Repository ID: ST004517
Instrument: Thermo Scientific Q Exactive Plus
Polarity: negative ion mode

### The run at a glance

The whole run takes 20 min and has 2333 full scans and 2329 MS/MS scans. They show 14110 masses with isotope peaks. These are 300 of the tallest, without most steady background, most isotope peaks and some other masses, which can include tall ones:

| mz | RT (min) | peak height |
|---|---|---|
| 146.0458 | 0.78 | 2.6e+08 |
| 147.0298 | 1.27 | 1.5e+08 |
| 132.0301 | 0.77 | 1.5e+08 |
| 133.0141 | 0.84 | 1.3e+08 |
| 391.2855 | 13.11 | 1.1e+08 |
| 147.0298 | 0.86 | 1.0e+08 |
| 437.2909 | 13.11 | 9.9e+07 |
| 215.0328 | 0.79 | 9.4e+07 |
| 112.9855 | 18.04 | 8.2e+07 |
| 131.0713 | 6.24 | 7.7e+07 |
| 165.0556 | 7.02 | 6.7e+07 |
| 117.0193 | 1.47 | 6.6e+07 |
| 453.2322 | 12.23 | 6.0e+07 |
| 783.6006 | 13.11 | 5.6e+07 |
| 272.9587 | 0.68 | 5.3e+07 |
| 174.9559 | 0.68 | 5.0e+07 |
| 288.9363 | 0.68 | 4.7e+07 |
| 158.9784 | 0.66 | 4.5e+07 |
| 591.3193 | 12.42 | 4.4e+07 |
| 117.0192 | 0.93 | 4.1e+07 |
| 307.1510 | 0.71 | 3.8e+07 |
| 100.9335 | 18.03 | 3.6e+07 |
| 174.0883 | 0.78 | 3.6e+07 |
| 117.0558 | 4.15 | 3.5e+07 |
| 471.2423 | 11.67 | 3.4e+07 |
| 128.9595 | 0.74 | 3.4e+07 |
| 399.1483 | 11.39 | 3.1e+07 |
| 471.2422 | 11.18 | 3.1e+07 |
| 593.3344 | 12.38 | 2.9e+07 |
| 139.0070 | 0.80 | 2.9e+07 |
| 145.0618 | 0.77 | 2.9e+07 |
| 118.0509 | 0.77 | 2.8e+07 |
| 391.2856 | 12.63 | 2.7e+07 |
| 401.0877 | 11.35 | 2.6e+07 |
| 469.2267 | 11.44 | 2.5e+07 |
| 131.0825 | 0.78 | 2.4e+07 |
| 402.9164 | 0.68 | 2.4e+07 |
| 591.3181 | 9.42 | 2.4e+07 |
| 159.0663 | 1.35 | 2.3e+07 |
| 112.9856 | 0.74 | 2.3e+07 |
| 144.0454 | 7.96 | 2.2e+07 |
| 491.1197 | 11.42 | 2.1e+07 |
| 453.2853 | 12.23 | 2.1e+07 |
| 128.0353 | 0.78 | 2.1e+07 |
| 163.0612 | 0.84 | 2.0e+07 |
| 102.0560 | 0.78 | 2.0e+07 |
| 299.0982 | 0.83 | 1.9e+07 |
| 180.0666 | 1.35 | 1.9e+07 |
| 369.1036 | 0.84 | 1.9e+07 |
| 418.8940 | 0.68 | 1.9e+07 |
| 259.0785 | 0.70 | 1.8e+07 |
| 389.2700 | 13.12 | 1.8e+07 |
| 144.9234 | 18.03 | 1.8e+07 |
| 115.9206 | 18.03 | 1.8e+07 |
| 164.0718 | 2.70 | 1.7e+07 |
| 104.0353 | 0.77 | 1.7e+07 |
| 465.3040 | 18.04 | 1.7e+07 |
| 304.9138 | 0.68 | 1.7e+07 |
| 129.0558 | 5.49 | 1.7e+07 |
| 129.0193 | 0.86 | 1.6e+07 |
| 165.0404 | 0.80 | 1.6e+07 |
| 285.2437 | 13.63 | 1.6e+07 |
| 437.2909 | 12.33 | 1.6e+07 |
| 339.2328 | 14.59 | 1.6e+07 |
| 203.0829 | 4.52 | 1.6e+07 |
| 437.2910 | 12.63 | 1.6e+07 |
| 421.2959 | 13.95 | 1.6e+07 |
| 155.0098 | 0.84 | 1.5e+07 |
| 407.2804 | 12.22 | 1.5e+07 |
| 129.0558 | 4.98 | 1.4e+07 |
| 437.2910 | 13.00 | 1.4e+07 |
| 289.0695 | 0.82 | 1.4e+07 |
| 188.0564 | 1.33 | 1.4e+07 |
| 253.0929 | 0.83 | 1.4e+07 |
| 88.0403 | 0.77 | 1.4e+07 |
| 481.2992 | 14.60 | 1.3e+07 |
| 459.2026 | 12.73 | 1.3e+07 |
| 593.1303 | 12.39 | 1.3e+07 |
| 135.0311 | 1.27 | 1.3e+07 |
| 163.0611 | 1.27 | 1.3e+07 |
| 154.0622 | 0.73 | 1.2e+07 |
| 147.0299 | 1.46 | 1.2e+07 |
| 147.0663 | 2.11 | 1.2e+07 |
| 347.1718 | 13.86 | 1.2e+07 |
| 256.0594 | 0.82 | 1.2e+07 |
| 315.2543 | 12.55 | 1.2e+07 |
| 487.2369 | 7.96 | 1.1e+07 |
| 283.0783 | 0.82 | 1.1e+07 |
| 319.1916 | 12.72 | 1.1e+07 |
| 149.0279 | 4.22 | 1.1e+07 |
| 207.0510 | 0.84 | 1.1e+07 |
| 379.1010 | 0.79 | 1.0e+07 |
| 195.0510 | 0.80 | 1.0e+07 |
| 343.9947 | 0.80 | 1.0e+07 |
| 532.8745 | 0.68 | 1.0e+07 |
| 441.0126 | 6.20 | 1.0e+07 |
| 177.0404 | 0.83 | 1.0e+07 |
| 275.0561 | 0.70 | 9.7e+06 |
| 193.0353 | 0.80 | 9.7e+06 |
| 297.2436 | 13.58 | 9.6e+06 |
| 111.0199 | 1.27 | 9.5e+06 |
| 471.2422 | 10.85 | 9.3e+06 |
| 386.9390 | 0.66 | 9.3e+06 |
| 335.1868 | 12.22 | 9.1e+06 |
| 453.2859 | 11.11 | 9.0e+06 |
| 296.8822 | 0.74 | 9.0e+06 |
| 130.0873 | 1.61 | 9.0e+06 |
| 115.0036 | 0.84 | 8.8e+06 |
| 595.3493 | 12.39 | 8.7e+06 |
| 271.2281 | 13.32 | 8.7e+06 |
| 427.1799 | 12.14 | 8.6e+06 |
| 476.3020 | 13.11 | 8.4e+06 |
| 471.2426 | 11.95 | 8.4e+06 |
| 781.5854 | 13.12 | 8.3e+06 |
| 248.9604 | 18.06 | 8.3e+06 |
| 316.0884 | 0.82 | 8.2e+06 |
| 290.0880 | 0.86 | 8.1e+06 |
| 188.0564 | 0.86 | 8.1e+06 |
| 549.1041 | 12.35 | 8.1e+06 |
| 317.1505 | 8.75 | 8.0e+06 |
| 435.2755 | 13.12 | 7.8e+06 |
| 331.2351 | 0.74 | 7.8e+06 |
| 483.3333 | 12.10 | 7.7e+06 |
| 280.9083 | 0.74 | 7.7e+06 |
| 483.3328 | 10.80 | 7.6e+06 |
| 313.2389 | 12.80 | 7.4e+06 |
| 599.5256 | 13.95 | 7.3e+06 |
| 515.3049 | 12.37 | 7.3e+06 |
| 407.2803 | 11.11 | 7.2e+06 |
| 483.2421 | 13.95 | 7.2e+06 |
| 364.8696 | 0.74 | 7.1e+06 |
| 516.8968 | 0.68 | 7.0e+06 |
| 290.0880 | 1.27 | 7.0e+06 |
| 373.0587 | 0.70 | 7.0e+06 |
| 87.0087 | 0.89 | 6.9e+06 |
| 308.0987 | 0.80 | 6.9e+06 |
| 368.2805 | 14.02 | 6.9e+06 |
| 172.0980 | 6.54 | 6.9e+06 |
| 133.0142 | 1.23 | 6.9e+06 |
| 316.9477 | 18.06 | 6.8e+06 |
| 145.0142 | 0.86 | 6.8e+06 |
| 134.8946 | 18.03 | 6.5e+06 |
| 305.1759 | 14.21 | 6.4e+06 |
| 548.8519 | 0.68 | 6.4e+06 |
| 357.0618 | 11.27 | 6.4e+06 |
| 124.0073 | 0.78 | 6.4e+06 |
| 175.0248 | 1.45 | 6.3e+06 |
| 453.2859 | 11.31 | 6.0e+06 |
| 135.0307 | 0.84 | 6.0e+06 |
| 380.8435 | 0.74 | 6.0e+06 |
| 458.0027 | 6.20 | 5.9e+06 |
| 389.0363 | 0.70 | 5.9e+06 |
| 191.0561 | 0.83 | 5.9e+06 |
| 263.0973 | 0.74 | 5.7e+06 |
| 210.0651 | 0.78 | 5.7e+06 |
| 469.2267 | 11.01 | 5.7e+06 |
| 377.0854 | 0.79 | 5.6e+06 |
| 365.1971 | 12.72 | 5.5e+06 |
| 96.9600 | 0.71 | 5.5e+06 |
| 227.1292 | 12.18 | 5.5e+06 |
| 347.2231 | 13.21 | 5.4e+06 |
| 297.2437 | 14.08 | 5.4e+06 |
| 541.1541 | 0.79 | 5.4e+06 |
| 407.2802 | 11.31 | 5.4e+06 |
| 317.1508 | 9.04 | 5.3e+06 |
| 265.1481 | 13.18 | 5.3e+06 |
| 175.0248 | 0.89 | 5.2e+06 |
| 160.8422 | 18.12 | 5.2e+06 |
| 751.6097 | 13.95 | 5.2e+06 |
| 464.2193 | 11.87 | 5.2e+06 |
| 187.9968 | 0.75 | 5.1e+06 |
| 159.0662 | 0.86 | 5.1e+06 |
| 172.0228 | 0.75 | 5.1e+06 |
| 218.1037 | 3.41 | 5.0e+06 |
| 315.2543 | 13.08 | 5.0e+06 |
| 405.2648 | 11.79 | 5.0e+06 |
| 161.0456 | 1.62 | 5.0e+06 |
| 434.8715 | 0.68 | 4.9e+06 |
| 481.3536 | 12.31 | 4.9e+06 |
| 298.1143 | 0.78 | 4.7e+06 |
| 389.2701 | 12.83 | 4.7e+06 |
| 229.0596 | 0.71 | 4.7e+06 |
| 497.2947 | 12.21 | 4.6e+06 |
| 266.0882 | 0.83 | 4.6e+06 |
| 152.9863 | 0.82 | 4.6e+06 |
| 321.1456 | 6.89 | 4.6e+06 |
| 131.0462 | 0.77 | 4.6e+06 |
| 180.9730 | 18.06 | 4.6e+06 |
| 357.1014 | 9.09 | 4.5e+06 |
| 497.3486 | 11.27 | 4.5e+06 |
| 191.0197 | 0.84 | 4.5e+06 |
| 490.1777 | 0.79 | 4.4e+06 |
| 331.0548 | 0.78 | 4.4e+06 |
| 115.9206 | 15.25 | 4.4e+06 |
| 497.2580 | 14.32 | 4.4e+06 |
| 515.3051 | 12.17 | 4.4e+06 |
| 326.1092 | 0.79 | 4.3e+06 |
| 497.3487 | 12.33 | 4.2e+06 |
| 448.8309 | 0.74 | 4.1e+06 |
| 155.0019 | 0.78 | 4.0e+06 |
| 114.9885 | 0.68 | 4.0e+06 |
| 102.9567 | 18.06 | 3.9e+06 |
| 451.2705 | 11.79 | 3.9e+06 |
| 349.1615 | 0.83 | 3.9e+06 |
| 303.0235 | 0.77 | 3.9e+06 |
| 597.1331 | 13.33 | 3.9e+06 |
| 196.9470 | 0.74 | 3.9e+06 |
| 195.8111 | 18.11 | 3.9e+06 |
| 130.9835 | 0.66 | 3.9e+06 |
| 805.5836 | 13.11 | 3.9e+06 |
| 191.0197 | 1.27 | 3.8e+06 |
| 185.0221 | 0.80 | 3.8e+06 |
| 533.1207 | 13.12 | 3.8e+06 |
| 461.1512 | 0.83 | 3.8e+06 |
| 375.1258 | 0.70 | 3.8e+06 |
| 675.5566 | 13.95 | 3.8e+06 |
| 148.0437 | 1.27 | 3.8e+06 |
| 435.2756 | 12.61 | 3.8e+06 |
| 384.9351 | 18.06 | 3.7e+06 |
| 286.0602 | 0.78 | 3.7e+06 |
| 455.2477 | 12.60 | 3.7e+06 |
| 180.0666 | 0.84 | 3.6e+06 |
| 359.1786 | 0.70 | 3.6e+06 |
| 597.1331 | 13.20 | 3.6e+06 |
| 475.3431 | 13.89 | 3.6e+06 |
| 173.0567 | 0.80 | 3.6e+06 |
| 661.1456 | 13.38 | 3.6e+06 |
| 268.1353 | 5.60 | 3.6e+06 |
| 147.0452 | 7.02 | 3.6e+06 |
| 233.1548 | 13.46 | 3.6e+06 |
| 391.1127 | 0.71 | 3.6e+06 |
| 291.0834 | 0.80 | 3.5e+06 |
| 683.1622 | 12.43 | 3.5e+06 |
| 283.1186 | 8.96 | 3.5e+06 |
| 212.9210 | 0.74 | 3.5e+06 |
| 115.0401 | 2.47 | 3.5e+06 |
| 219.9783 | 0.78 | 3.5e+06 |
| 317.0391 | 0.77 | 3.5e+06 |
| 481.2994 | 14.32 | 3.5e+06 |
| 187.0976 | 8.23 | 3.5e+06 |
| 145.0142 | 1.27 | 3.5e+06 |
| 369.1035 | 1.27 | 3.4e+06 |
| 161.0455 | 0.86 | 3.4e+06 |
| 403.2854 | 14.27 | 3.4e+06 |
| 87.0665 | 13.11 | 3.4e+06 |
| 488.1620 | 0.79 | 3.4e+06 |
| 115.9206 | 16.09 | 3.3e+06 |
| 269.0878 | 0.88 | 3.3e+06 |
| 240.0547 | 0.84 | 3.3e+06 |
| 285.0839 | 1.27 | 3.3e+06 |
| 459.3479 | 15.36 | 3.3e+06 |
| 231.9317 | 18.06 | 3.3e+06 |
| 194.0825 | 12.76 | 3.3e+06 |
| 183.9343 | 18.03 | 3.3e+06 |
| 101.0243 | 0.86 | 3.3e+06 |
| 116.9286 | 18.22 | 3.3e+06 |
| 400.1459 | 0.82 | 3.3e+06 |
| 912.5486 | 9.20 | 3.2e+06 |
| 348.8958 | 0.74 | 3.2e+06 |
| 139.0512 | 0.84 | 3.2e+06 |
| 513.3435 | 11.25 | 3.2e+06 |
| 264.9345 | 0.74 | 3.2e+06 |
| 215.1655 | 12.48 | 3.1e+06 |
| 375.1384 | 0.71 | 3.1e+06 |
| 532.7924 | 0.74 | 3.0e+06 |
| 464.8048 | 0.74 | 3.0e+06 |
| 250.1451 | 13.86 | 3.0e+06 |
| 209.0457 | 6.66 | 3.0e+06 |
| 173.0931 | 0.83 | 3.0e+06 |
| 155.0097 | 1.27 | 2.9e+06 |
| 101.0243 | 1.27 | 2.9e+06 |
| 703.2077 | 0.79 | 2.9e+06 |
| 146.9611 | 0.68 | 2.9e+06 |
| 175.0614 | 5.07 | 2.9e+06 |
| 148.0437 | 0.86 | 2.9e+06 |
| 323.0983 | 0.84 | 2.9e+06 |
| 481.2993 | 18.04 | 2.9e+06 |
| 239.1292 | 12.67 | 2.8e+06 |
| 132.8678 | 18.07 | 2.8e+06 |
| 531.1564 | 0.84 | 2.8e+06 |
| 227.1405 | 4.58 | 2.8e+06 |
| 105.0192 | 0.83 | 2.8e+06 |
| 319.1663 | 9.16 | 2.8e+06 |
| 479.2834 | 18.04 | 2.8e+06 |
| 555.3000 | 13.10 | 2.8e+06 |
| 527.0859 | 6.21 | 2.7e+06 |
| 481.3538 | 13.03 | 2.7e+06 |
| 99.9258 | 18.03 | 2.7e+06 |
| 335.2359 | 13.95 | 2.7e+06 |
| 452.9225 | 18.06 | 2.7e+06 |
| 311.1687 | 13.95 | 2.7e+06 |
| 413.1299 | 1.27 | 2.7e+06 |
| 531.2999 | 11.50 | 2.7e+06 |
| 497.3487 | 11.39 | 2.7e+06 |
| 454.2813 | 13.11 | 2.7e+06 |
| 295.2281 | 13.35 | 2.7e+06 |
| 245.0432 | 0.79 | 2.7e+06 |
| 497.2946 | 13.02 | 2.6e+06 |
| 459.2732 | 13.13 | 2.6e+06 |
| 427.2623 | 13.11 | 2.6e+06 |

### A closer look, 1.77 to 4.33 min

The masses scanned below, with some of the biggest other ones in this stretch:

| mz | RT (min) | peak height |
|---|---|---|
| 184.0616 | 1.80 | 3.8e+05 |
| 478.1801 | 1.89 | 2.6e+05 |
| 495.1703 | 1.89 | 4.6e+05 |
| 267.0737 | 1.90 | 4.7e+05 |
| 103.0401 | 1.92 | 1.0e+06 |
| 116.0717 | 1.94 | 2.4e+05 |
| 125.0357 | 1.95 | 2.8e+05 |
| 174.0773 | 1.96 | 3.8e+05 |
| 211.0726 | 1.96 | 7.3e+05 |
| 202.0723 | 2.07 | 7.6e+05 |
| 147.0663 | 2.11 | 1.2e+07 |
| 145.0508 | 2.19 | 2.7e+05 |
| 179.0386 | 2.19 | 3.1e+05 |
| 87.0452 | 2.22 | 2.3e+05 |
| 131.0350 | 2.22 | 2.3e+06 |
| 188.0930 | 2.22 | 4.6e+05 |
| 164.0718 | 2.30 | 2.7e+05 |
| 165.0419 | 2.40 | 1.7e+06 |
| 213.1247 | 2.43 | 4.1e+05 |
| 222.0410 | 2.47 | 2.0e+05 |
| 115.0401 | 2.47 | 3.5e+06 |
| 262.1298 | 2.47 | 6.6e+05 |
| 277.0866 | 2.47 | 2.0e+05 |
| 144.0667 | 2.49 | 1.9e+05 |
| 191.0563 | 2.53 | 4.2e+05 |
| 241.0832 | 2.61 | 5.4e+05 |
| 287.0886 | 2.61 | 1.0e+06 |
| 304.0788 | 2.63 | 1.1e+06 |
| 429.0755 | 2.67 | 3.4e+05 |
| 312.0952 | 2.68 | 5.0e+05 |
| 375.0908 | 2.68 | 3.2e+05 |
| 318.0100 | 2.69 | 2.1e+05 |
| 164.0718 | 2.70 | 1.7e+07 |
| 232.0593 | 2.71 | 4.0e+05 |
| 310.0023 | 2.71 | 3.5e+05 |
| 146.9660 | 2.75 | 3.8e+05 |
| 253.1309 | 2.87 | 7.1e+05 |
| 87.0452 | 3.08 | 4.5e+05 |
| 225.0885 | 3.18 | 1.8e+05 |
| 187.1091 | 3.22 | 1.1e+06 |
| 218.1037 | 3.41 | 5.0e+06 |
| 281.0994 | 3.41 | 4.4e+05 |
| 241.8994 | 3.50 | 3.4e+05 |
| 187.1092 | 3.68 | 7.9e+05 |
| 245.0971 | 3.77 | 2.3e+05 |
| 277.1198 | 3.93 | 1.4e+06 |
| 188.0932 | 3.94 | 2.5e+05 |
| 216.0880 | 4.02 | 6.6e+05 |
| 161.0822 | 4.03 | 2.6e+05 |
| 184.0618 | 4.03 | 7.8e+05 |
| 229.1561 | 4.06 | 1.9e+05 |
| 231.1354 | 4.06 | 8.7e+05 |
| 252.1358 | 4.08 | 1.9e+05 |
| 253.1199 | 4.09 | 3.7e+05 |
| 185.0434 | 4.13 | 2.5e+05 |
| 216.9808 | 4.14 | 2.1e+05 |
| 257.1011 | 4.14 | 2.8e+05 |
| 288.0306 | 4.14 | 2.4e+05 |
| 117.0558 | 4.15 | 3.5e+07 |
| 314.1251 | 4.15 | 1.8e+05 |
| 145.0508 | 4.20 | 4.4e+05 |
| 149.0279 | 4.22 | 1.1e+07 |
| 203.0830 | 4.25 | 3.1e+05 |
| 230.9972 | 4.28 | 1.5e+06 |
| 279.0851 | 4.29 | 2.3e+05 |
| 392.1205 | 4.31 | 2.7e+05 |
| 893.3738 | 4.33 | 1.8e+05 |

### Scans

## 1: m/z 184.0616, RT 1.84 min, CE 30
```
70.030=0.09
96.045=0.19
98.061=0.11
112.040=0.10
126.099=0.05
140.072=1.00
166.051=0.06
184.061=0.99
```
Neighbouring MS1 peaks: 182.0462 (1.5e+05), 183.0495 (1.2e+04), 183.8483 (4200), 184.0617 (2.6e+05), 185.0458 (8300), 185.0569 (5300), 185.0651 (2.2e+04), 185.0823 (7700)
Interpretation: C8H10NO4-; most likely C8H11NO4 as [M-H]-. No structure assigned.
Peak assignments:
  184.061: precursor
  166.051: C8H8NO3- (H2O lost)
  140.072: C7H10NO2- (CO2 lost)
  112.040: C5H6NO2- (C3H4O2 lost)
  98.061: C5H8NO- (C3H2O3 lost)
  96.045: C5H6NO- (C3H4O3 lost)
  70.030: C3H4NO- (C5H6O3 lost)

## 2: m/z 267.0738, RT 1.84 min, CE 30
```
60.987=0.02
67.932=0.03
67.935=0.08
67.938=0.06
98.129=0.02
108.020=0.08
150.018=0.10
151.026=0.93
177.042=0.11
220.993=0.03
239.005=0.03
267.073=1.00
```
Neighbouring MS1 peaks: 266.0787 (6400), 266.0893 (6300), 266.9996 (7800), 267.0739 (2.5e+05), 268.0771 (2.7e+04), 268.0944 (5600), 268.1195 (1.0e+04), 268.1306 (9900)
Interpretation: C10H11N4O5-; most likely C10H12N4O5 as [M-H]-. No structure assigned. Likely class: Purine nucleosides.
Peak assignments:
  267.073: precursor
  177.042: C7H5N4O2- (C3H6O3 lost)
  151.026: C5H3N4O2- (C5H8O3 lost)
  108.020: C4H2N3O- (C6H9NO4 lost)
Ranked candidates for C10H12N4O5 [M-H]-:
  O=c1[nH]c(=O)c2ncn(C3CC(O)C(CO)O3)c2[nH]1 14%
  xanthosine, O=c1nc(O)c2c(ncn2C2CC(O)C(CO)O2)[nH]1 11%
  O=c1[nH]c2ncn(C3CC(O)C(CO)O3)c(=O)c2[nH]1 4%
  something else 71%

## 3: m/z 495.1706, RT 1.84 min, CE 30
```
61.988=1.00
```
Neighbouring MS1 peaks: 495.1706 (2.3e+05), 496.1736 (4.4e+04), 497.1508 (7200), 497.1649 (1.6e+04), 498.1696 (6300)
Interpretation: Formula candidates: C25H27N4O5S- 0.11.

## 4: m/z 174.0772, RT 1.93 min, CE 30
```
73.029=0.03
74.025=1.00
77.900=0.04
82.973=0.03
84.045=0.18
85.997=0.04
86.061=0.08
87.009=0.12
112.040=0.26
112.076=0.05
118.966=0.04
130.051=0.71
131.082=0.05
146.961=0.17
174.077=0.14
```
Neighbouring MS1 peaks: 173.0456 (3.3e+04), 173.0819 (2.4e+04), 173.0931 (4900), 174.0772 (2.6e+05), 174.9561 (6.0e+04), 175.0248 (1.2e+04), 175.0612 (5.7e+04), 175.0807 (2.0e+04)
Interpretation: C7H12NO4-; most likely C7H13NO4 as [M-H]-. No structure assigned. Likely class: Carboxylic acids and derivatives.
Peak assignments:
  174.077: precursor
  130.051: C5H8NO3- (C2H4O lost)
  112.076: C6H10NO- (CH2O3 lost)
  112.040: C5H6NO2- (C2H6O2 lost)
  87.009: C3H3O3- (C4H9NO lost)
  86.061: C4H8NO- (C3H4O3 lost)
  84.045: C4H6NO- (C3H6O3 lost)
  74.025: C2H4NO2- (C5H8O2 lost)
Ranked candidates for C7H13NO4 [M-H]-:
  3-hydroxy-2-(propanoylamino)butanoic acid, CCC(=O)NC(C(=O)O)C(C)O (in silico) 12%
  2-[(3-hydroxy-2-methylbutanoyl)amino]acetic acid, CC(O)C(C)C(=O)NCC(=O)O (in silico) 5%
  something else 83%

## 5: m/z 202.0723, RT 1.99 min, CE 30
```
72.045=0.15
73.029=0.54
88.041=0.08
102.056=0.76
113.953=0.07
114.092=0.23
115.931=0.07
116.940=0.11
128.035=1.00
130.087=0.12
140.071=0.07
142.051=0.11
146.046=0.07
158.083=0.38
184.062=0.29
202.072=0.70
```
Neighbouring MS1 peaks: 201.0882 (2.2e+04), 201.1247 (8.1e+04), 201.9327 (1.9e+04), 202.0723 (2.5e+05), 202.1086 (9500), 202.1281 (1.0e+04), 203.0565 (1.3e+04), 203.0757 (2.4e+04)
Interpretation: The ion is C8H12NO5-. Likely class: Carboxylic acids and derivatives.
Peak assignments:
  202.072: precursor
  184.062: C8H10NO4- (H2O lost)
  158.083: C7H12NO3- (CO2 lost)
  146.046: C5H8NO4- (C3H4O lost)
  142.051: C6H8NO3- (C2H4O2 lost)
  140.071: C7H10NO2- (CH2O3 lost)
  130.087: C6H12NO2- (C2O3 lost)
  128.035: C5H6NO3- (C3H6O2 lost)
  114.092: C6H12NO- (C2O4 lost)
  102.056: C4H8NO2- (C4H4O3 lost)
  88.041: C3H6NO2- (C5H6O3 lost)
  73.029: C3H5O2- (C5H7NO3 lost)
  72.045: C3H6NO- (C5H6O4 lost)

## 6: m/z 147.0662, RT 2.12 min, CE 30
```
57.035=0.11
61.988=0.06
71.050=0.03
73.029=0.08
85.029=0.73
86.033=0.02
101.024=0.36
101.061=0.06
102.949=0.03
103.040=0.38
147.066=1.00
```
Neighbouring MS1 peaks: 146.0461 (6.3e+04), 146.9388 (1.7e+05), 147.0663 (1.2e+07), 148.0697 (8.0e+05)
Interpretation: The ion is C6H11O4-.
Peak assignments:
  147.066: precursor
  103.040: C4H7O3- (C2H4O lost)
  101.061: C5H9O2- (CH2O2 lost)
  101.024: C4H5O3- (C2H6O lost)
  85.029: C4H5O2- (C2H6O2 lost)
  73.029: C3H5O2- (C3H6O2 lost)
  57.035: C3H5O- (C3H6O3 lost)

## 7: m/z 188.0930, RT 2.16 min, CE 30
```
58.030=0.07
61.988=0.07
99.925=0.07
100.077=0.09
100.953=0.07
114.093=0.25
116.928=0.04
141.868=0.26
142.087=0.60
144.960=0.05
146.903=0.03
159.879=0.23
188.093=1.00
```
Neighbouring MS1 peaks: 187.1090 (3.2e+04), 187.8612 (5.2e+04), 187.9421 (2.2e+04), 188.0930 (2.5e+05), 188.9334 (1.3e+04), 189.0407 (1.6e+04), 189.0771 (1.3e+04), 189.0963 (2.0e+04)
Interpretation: The ion is C8H14NO4-.
Peak assignments:
  188.093: precursor
  142.087: C7H12NO2- (CH2O2 lost)
  114.093: C6H12NO- (C2H2O3 lost)
  100.077: C5H10NO- (C3H4O3 lost)
  58.030: C2H4NO- (C6H10O3 lost)

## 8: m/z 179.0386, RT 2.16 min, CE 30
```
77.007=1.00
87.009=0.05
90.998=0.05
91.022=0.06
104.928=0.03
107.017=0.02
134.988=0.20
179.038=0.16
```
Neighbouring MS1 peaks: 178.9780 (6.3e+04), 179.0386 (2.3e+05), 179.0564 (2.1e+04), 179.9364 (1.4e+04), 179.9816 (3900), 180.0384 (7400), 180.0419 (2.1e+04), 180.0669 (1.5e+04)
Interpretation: C6H11O4S-; most likely C6H12O4S as [M-H]-. No structure assigned.
Peak assignments:
  179.038: precursor
  91.022: C3H7OS- (C3H4O3 lost)
  87.009: C3H3O3- (C3H8OS lost)
  77.007: C2H5OS- (C4H6O3 lost)
Ranked candidates for C6H12O4S [M-H]-:
  2-hydroxy-3-(2-hydroxyethylsulfanyl)-2-methylpropanoic acid, CC(O)(CSCCO)C(=O)O 14%
  2-hydroxy-4-(2-hydroxyethylsulfanyl)butanoic acid, O=C(O)C(O)CCSCCO 12%
  O=C(O)C(O)CSCCCO (in silico) 5%
  something else 69%

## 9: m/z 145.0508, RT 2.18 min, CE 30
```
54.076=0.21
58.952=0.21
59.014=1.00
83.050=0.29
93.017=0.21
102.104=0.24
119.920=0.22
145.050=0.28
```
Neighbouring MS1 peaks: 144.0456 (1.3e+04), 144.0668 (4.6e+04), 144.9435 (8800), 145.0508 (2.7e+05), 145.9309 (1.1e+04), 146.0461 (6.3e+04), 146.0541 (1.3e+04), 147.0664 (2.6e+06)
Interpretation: The ion is C6H9O4-.
Peak assignments:
  145.050: precursor
  83.050: C5H7O- (CH2O3 lost)
  59.014: C2H3O2- (C4H6O2 lost)

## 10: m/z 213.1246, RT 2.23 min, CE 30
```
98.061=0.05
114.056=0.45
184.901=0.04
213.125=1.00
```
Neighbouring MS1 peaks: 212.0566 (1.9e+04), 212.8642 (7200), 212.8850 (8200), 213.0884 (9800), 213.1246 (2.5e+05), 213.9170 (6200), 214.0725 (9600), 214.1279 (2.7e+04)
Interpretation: C10H17N2O3-; most likely C10H18N2O3 as [M-H]-. No structure assigned. Likely class: Carboxylic acids and derivatives.
Peak assignments:
  213.125: precursor
  114.056: C5H8NO2- (C5H9NO lost)
  98.061: C5H8NO- (C5H9NO2 lost)
Ranked candidates for C10H18N2O3 [M-H]-:
  Valylproline, CC(C)C(N)C(=O)N1CCCC1C(=O)O 13%
  1-(4-amino-2-methylbutanoyl)pyrrolidine-2-carboxylic acid, CC(CCN)C(=O)N1CCCC1C(=O)O 9%
  1-(4-aminopentanoyl)pyrrolidine-2-carboxylic acid, CC(N)CCC(=O)N1CCCC1C(=O)O 3%
  something else 75%

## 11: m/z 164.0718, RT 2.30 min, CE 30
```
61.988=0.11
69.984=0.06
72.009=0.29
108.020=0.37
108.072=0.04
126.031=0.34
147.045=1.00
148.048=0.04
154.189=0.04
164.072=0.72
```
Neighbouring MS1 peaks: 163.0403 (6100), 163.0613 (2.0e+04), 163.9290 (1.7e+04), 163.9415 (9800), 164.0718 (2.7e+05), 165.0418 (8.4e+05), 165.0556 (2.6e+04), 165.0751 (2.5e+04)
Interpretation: The ion is C9H10NO2-. Likely class: Carboxylic acids and derivatives.
Peak assignments:
  164.072: precursor
  147.045: C9H7O2- (NH3 lost)
  72.009: C2H2NO2- (C7H8 lost)

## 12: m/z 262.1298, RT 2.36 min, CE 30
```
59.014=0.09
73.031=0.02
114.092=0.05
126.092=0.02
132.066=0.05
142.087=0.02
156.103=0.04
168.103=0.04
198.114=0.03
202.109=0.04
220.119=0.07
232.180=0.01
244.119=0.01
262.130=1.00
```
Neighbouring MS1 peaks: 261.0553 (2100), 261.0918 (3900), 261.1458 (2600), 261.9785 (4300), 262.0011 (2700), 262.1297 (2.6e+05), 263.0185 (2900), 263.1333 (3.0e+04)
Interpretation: The ion is C11H20NO6-.
Peak assignments:
  262.130: precursor
  244.119: C11H18NO5- (H2O lost)
  220.119: C9H18NO5- (C2H2O lost)
  202.109: C9H16NO4- (C2H4O2 lost)
  198.114: C10H16NO3- (CH2O2 + H2O lost)
  168.103: C9H14NO2- (C2H6O4 lost)
  156.103: C8H14NO2- (C3H6O4 lost)
  142.087: C7H12NO2- (C4H8O4 lost)
  132.066: C5H10NO3- (C6H10O3 lost)
  126.092: C7H12NO- (C4H8O5 lost)
  114.092: C6H12NO- (C5H8O5 lost)
  59.014: C2H3O2-

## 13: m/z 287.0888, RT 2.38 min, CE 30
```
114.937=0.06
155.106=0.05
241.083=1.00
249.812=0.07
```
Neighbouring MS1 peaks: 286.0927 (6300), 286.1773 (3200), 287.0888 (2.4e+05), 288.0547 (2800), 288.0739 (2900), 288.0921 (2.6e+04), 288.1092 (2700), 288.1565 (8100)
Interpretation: The ion is C11H15N2O7-.
Peak assignments:
  241.083: C10H13N2O5- (CH2O2 lost)

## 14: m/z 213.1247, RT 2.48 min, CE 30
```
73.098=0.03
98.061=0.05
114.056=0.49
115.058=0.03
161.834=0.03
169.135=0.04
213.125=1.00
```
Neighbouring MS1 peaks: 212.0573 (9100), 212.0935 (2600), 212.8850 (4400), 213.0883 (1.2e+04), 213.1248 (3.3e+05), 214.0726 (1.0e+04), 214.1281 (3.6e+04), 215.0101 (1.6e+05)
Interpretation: C10H17N2O3-; most likely C10H18N2O3 as [M-H]-. No structure assigned. Likely class: Carboxylic acids and derivatives.
Peak assignments:
  213.125: precursor
  169.135: C9H17N2O- (CO2 lost)
  114.056: C5H8NO2- (C5H9NO lost)
  98.061: C5H8NO- (C5H9NO2 lost)
Ranked candidates for C10H18N2O3 [M-H]-:
  Valylproline, CC(C)C(N)C(=O)N1CCCC1C(=O)O 26%
  something else 74%

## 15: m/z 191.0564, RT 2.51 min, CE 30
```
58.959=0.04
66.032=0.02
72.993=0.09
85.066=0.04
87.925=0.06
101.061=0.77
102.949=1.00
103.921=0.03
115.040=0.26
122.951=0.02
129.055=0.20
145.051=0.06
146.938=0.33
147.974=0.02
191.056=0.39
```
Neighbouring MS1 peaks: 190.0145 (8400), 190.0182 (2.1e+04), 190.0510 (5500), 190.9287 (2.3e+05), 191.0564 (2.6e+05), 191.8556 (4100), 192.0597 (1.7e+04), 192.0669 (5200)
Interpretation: The ion is C7H11O6-.

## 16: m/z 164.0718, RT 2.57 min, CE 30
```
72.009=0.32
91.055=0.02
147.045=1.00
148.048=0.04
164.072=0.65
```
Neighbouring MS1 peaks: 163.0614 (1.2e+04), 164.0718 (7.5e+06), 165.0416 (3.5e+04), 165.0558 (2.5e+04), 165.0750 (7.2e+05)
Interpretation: Phenylalanine, NC(Cc1ccccc1)C(=O)O or a close isomer (C9H11NO2, [M-H]-). Likely class: Carboxylic acids and derivatives.
Peak assignments:
  164.072: precursor
  147.045: C9H7O2- (NH3 lost)
  72.009: C2H2NO2- (C7H8 lost)
Ranked candidates for C9H11NO2 [M-H]-:
  Phenylalanine, NC(Cc1ccccc1)C(=O)O 48%
  something else 52%

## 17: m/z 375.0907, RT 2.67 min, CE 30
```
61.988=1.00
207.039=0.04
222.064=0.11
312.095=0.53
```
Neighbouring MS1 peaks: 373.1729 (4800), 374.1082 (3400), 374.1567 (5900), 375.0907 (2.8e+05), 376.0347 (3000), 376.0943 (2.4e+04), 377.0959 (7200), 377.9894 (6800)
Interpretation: Unknown.

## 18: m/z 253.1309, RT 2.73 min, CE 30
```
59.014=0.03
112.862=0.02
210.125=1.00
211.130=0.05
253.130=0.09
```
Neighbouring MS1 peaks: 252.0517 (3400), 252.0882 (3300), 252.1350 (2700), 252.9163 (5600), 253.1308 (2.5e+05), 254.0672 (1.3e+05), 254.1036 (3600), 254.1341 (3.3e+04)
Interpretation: C11H17N4O3-; most likely C11H18N4O3 as [M-H]-. No structure assigned.
Peak assignments:
  253.130: precursor
  210.125: C10H16N3O2- (HNCO lost)

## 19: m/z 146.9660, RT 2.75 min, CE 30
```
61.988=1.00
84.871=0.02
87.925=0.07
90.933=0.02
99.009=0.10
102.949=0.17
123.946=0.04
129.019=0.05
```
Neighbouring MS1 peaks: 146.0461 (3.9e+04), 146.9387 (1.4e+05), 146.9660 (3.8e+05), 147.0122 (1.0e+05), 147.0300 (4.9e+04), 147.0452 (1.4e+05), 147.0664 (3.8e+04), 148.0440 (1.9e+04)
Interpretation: No annotation. The spectrum may be mixed.

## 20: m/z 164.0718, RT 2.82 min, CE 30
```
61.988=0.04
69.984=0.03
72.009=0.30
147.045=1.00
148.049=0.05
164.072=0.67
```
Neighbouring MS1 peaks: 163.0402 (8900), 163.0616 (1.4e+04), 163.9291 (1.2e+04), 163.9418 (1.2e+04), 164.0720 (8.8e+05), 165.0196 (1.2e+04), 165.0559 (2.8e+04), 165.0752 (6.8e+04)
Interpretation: The ion is C9H10NO2-. Likely class: Carboxylic acids and derivatives.
Peak assignments:
  164.072: precursor
  147.045: C9H7O2- (NH3 lost)
  72.009: C2H2NO2- (C7H8 lost)

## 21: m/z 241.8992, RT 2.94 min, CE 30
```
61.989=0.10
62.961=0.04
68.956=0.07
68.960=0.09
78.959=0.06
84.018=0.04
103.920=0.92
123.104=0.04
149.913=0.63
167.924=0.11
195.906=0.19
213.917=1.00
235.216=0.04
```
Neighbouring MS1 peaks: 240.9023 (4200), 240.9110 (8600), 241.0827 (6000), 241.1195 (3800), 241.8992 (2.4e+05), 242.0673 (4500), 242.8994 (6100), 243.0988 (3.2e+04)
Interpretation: Likely inorganic or metal-containing ion.

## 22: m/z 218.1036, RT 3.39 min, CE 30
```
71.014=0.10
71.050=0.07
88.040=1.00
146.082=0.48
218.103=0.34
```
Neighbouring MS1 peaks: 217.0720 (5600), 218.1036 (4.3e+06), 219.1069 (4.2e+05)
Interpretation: Neutral formula C9H17NO5 ([M-H]-); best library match pantothenic acid, SMILES CC(C)(CO)C(O)C(=O)NCCC(=O)O. Class: Organic oxygen compounds > Organooxygen compounds.
Peak assignments:
  218.103: precursor
  146.082: C6H12NO3- (C3H4O2 lost)
  88.040: C3H6NO2- (C6H10O3 lost)
  71.050: C4H7O- (C5H9NO4 lost)
  71.014: C3H3O2- (C6H13NO3 lost)

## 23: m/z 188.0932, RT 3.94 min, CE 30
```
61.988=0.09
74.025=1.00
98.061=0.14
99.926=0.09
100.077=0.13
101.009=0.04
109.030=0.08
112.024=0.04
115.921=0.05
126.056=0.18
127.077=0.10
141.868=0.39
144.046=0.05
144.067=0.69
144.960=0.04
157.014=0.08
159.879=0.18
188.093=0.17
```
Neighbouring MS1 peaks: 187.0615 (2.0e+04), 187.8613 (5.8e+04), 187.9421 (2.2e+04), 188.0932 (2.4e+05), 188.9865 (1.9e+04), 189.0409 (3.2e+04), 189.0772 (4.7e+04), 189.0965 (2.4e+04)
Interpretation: The ion is C8H14NO4-. Likely class: Carboxylic acids and derivatives.
Peak assignments:
  188.093: precursor
  144.067: C6H10NO3- (C2H4O lost)
  127.077: C7H11O2- (CH3NO2 lost)
  126.056: C6H8NO2- (C2H6O2 lost)
  109.030: C6H5O2-
  100.077: C5H10NO- (C3H4O3 lost)
  98.061: C5H8NO- (C3H6O3 lost)
  74.025: C2H4NO2- (C6H10O2 lost)

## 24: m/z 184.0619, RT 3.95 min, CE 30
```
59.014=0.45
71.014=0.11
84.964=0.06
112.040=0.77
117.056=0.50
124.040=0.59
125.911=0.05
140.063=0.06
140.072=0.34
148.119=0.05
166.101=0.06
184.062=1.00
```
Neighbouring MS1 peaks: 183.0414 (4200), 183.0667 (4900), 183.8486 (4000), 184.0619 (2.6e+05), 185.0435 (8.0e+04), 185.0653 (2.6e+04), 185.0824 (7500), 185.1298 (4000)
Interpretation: The ion is C8H10NO4-.
Peak assignments:
  184.062: precursor
  140.072: C7H10NO2- (CO2 lost)
  124.040: C6H6NO2- (C2H4O2 lost)
  117.056: C5H9O3- (C3HNO lost)
  112.040: C5H6NO2- (C3H4O2 lost)
  71.014: C3H3O2- (C5H7NO2 lost)
  59.014: C2H3O2- (C6H7NO2 lost)

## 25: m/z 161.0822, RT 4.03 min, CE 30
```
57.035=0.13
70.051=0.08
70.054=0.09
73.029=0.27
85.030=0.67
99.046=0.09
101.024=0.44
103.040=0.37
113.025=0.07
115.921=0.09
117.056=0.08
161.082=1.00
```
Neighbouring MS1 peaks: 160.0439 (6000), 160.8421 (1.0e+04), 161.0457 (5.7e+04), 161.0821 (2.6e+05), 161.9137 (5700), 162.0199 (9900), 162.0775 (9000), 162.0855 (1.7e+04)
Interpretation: The ion is C7H13O4-.
Peak assignments:
  161.082: precursor
  117.056: C5H9O3- (C2H4O lost)
  113.025: C5H5O3-
  103.040: C4H7O3- (C3H6O lost)
  101.024: C4H5O3- (C3H8O lost)
  99.046: C5H7O2- (C2H6O2 lost)
  85.030: C4H5O2- (C3H8O2 lost)
  73.029: C3H5O2- (C4H8O2 lost)
  57.035: C3H5O- (C4H8O3 lost)

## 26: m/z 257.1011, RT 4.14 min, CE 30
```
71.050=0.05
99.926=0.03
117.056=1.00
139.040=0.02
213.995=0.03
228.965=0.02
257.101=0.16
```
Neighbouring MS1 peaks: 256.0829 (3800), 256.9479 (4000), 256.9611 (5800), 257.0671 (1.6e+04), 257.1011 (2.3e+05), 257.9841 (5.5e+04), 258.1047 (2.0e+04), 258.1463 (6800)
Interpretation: Unassigned.

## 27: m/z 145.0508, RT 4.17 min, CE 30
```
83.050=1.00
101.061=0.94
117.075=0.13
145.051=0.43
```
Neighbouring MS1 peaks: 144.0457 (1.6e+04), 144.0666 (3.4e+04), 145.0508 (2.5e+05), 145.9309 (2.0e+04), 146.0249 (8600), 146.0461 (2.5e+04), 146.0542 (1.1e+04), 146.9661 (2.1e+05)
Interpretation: The ion is C6H9O4-.
Peak assignments:
  145.051: precursor
  101.061: C5H9O2- (CO2 lost)
  83.050: C5H7O- (CH2O3 lost)

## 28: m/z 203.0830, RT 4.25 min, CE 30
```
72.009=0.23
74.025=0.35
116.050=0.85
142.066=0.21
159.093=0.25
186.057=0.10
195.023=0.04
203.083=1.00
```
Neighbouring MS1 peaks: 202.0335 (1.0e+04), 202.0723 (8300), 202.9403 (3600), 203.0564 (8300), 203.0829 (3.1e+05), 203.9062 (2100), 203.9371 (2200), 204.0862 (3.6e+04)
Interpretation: Tryptophan, C11H12N2O2, [M-H]-, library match (level 2). SMILES NC(Cc1c[nH]c2ccccc12)C(=O)O. (Indoles and derivatives).
Peak assignments:
  203.083: precursor
  186.057: C11H8NO2- (NH3 lost)
  159.093: C10H11N2- (CO2 lost)
  142.066: C10H8N- (CH3NO2 lost)
  116.050: C8H6N- (C3H5NO2 lost)
  74.025: C2H4NO2- glycinate
  72.009: C2H2NO2- (C9H9N lost)

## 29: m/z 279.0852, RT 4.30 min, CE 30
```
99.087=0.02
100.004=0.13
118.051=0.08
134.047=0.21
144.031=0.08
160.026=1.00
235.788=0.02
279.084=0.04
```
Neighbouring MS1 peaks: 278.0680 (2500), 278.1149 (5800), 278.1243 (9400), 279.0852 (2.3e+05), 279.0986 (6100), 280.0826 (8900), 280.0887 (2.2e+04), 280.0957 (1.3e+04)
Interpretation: [M-H]- of C10H12N6O4; best candidate, uncertain: 3-hydroxy-2-(7H-purin-6-ylcarbamoylamino)butanoic acid, CC(O)C(NC(=O)Nc1ncnc2nc[nH]c12)C(=O)O. Likely class: Carboxylic acids and derivatives.
Peak assignments:
  279.084: precursor
  134.047: C5H4N5- (C5H7NO4 lost)
  118.051: C4H8NO3- (C6H3N5O lost)
  100.004: C3H2NO3- (C7H9N5O lost)
Ranked candidates for C10H12N6O4 [M-H]-:
  3-hydroxy-2-(7H-purin-6-ylcarbamoylamino)butanoic acid, CC(O)C(NC(=O)Nc1ncnc2nc[nH]c12)C(=O)O 53%
  CC(O)C(NC(=O)Nc1ncnc2[nH]ncc12)C(=O)O 5%
  something else 42%

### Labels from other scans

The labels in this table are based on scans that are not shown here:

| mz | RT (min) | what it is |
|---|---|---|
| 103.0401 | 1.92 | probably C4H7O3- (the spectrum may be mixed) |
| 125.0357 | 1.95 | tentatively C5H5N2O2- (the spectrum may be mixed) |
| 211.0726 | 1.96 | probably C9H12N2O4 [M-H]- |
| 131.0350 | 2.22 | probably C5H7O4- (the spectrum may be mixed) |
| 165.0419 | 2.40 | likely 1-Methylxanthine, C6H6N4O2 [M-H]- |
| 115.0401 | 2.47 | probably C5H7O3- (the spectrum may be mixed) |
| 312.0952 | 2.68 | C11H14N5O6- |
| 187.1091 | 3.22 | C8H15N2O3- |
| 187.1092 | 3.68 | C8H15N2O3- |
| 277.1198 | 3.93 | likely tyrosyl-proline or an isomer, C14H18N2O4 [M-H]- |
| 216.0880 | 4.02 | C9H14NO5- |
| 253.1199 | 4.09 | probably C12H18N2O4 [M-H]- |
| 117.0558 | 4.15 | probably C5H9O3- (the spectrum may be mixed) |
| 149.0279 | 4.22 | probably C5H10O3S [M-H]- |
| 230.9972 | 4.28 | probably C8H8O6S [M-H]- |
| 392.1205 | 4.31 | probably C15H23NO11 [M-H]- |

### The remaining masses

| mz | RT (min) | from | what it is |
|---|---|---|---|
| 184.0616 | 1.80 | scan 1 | probably C8H11NO4 [M-H]- |
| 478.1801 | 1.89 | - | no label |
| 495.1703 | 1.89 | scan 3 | no label |
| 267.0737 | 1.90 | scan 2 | probably C10H12N4O5 [M-H]- |
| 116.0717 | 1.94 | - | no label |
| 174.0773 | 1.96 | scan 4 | probably C7H13NO4 [M-H]- |
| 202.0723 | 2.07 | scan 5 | C8H12NO5- |
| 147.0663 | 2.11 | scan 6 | C6H11O4- |
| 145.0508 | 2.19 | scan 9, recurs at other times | C6H9O4- (perhaps background, or a peak's tail) |
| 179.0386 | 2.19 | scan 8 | probably C6H12O4S [M-H]- |
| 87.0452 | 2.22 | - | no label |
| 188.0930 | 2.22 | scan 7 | C8H14NO4- |
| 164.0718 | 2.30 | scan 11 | C9H10NO2- |
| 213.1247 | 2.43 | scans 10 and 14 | probably C10H18N2O3 [M-H]- |
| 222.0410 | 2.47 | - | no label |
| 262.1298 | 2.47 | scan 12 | C11H20NO6- |
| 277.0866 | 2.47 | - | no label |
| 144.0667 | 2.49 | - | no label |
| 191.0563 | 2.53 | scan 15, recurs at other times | probably C7H11O6- (perhaps background, or a peak's tail) |
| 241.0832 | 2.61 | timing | probably [M-H]- of the molecule that gives 287.0886 (C10H14N2O5) |
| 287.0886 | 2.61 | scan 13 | C11H15N2O7-, which with 241.0832 and 304.0788 fits [M+HCOO]- of C10H14N2O5 |
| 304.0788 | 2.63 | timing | probably [M+NO3]- of the molecule that gives 287.0886 (C10H14N2O5) |
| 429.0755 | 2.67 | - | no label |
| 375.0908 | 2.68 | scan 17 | no label |
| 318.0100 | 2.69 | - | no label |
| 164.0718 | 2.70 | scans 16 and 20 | Phenylalanine or an isomer, C9H11NO2 [M-H]- |
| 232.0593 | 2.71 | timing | probably [M-H+HCOONa]- of the molecule that gives 164.0718 (Phenylalanine or an isomer) |
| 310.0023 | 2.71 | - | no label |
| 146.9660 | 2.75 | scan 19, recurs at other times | no label (perhaps background, or a peak's tail) |
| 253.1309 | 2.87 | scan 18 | probably C11H18N4O3 [M-H]- |
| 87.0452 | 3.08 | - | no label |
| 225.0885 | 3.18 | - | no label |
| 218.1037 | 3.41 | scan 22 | putatively pantothenic acid, C9H17NO5 [M-H]- |
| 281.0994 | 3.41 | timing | probably [M+NO3]- of the molecule that gives 218.1037 (putatively pantothenic acid) |
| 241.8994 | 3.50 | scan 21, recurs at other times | probably an inorganic or metal-containing ion (perhaps background, or a peak's tail) |
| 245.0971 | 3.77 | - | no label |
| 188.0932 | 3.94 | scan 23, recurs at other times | C8H14NO4- (perhaps background, or a peak's tail) |
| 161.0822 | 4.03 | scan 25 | C7H13O4- |
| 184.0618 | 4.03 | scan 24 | C8H10NO4- |
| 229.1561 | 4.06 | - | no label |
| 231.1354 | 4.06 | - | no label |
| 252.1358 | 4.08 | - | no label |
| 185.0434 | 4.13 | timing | probably [M-H+HCOONa]- of the molecule that gives 117.0558 (C5H10O3) |
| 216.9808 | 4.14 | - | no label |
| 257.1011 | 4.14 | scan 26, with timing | probably [2M+Na-2H]- of the molecule that gives 117.0558 (C5H10O3) |
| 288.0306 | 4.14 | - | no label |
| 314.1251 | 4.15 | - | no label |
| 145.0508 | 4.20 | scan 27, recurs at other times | C6H9O4- (perhaps background, or a peak's tail) |
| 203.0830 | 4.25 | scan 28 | putatively Tryptophan, C11H12N2O2 [M-H]- |
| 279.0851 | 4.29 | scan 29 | tentatively 3-hydroxy-2-(7H-purin-6-ylcarbamoylamino)butanoic acid, C10H12N6O4 [M-H]- |
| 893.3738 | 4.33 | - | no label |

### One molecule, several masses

- At 2.61 min, 3 masses probably come from one molecule, C10H14N2O5: 287.0886 [M+HCOO]-, 241.0832 [M-H]- and 304.0788 [M+NO3]-.
- At 2.70 min, 2 masses probably come from one molecule, Phenylalanine or an isomer (C9H11NO2): 164.0718 [M-H]- and 232.0593 [M-H+HCOONa]-.
- At 3.41 min, 2 masses probably come from one molecule, putatively pantothenic acid (C9H17NO5): 218.1037 [M-H]- and 281.0994 [M+NO3]-.
- At 4.15 min, 3 masses probably come from one molecule, C5H10O3: 117.0558 [M-H]-, 185.0434 [M-H+HCOONa]- and 257.1011 [2M+Na-2H]-.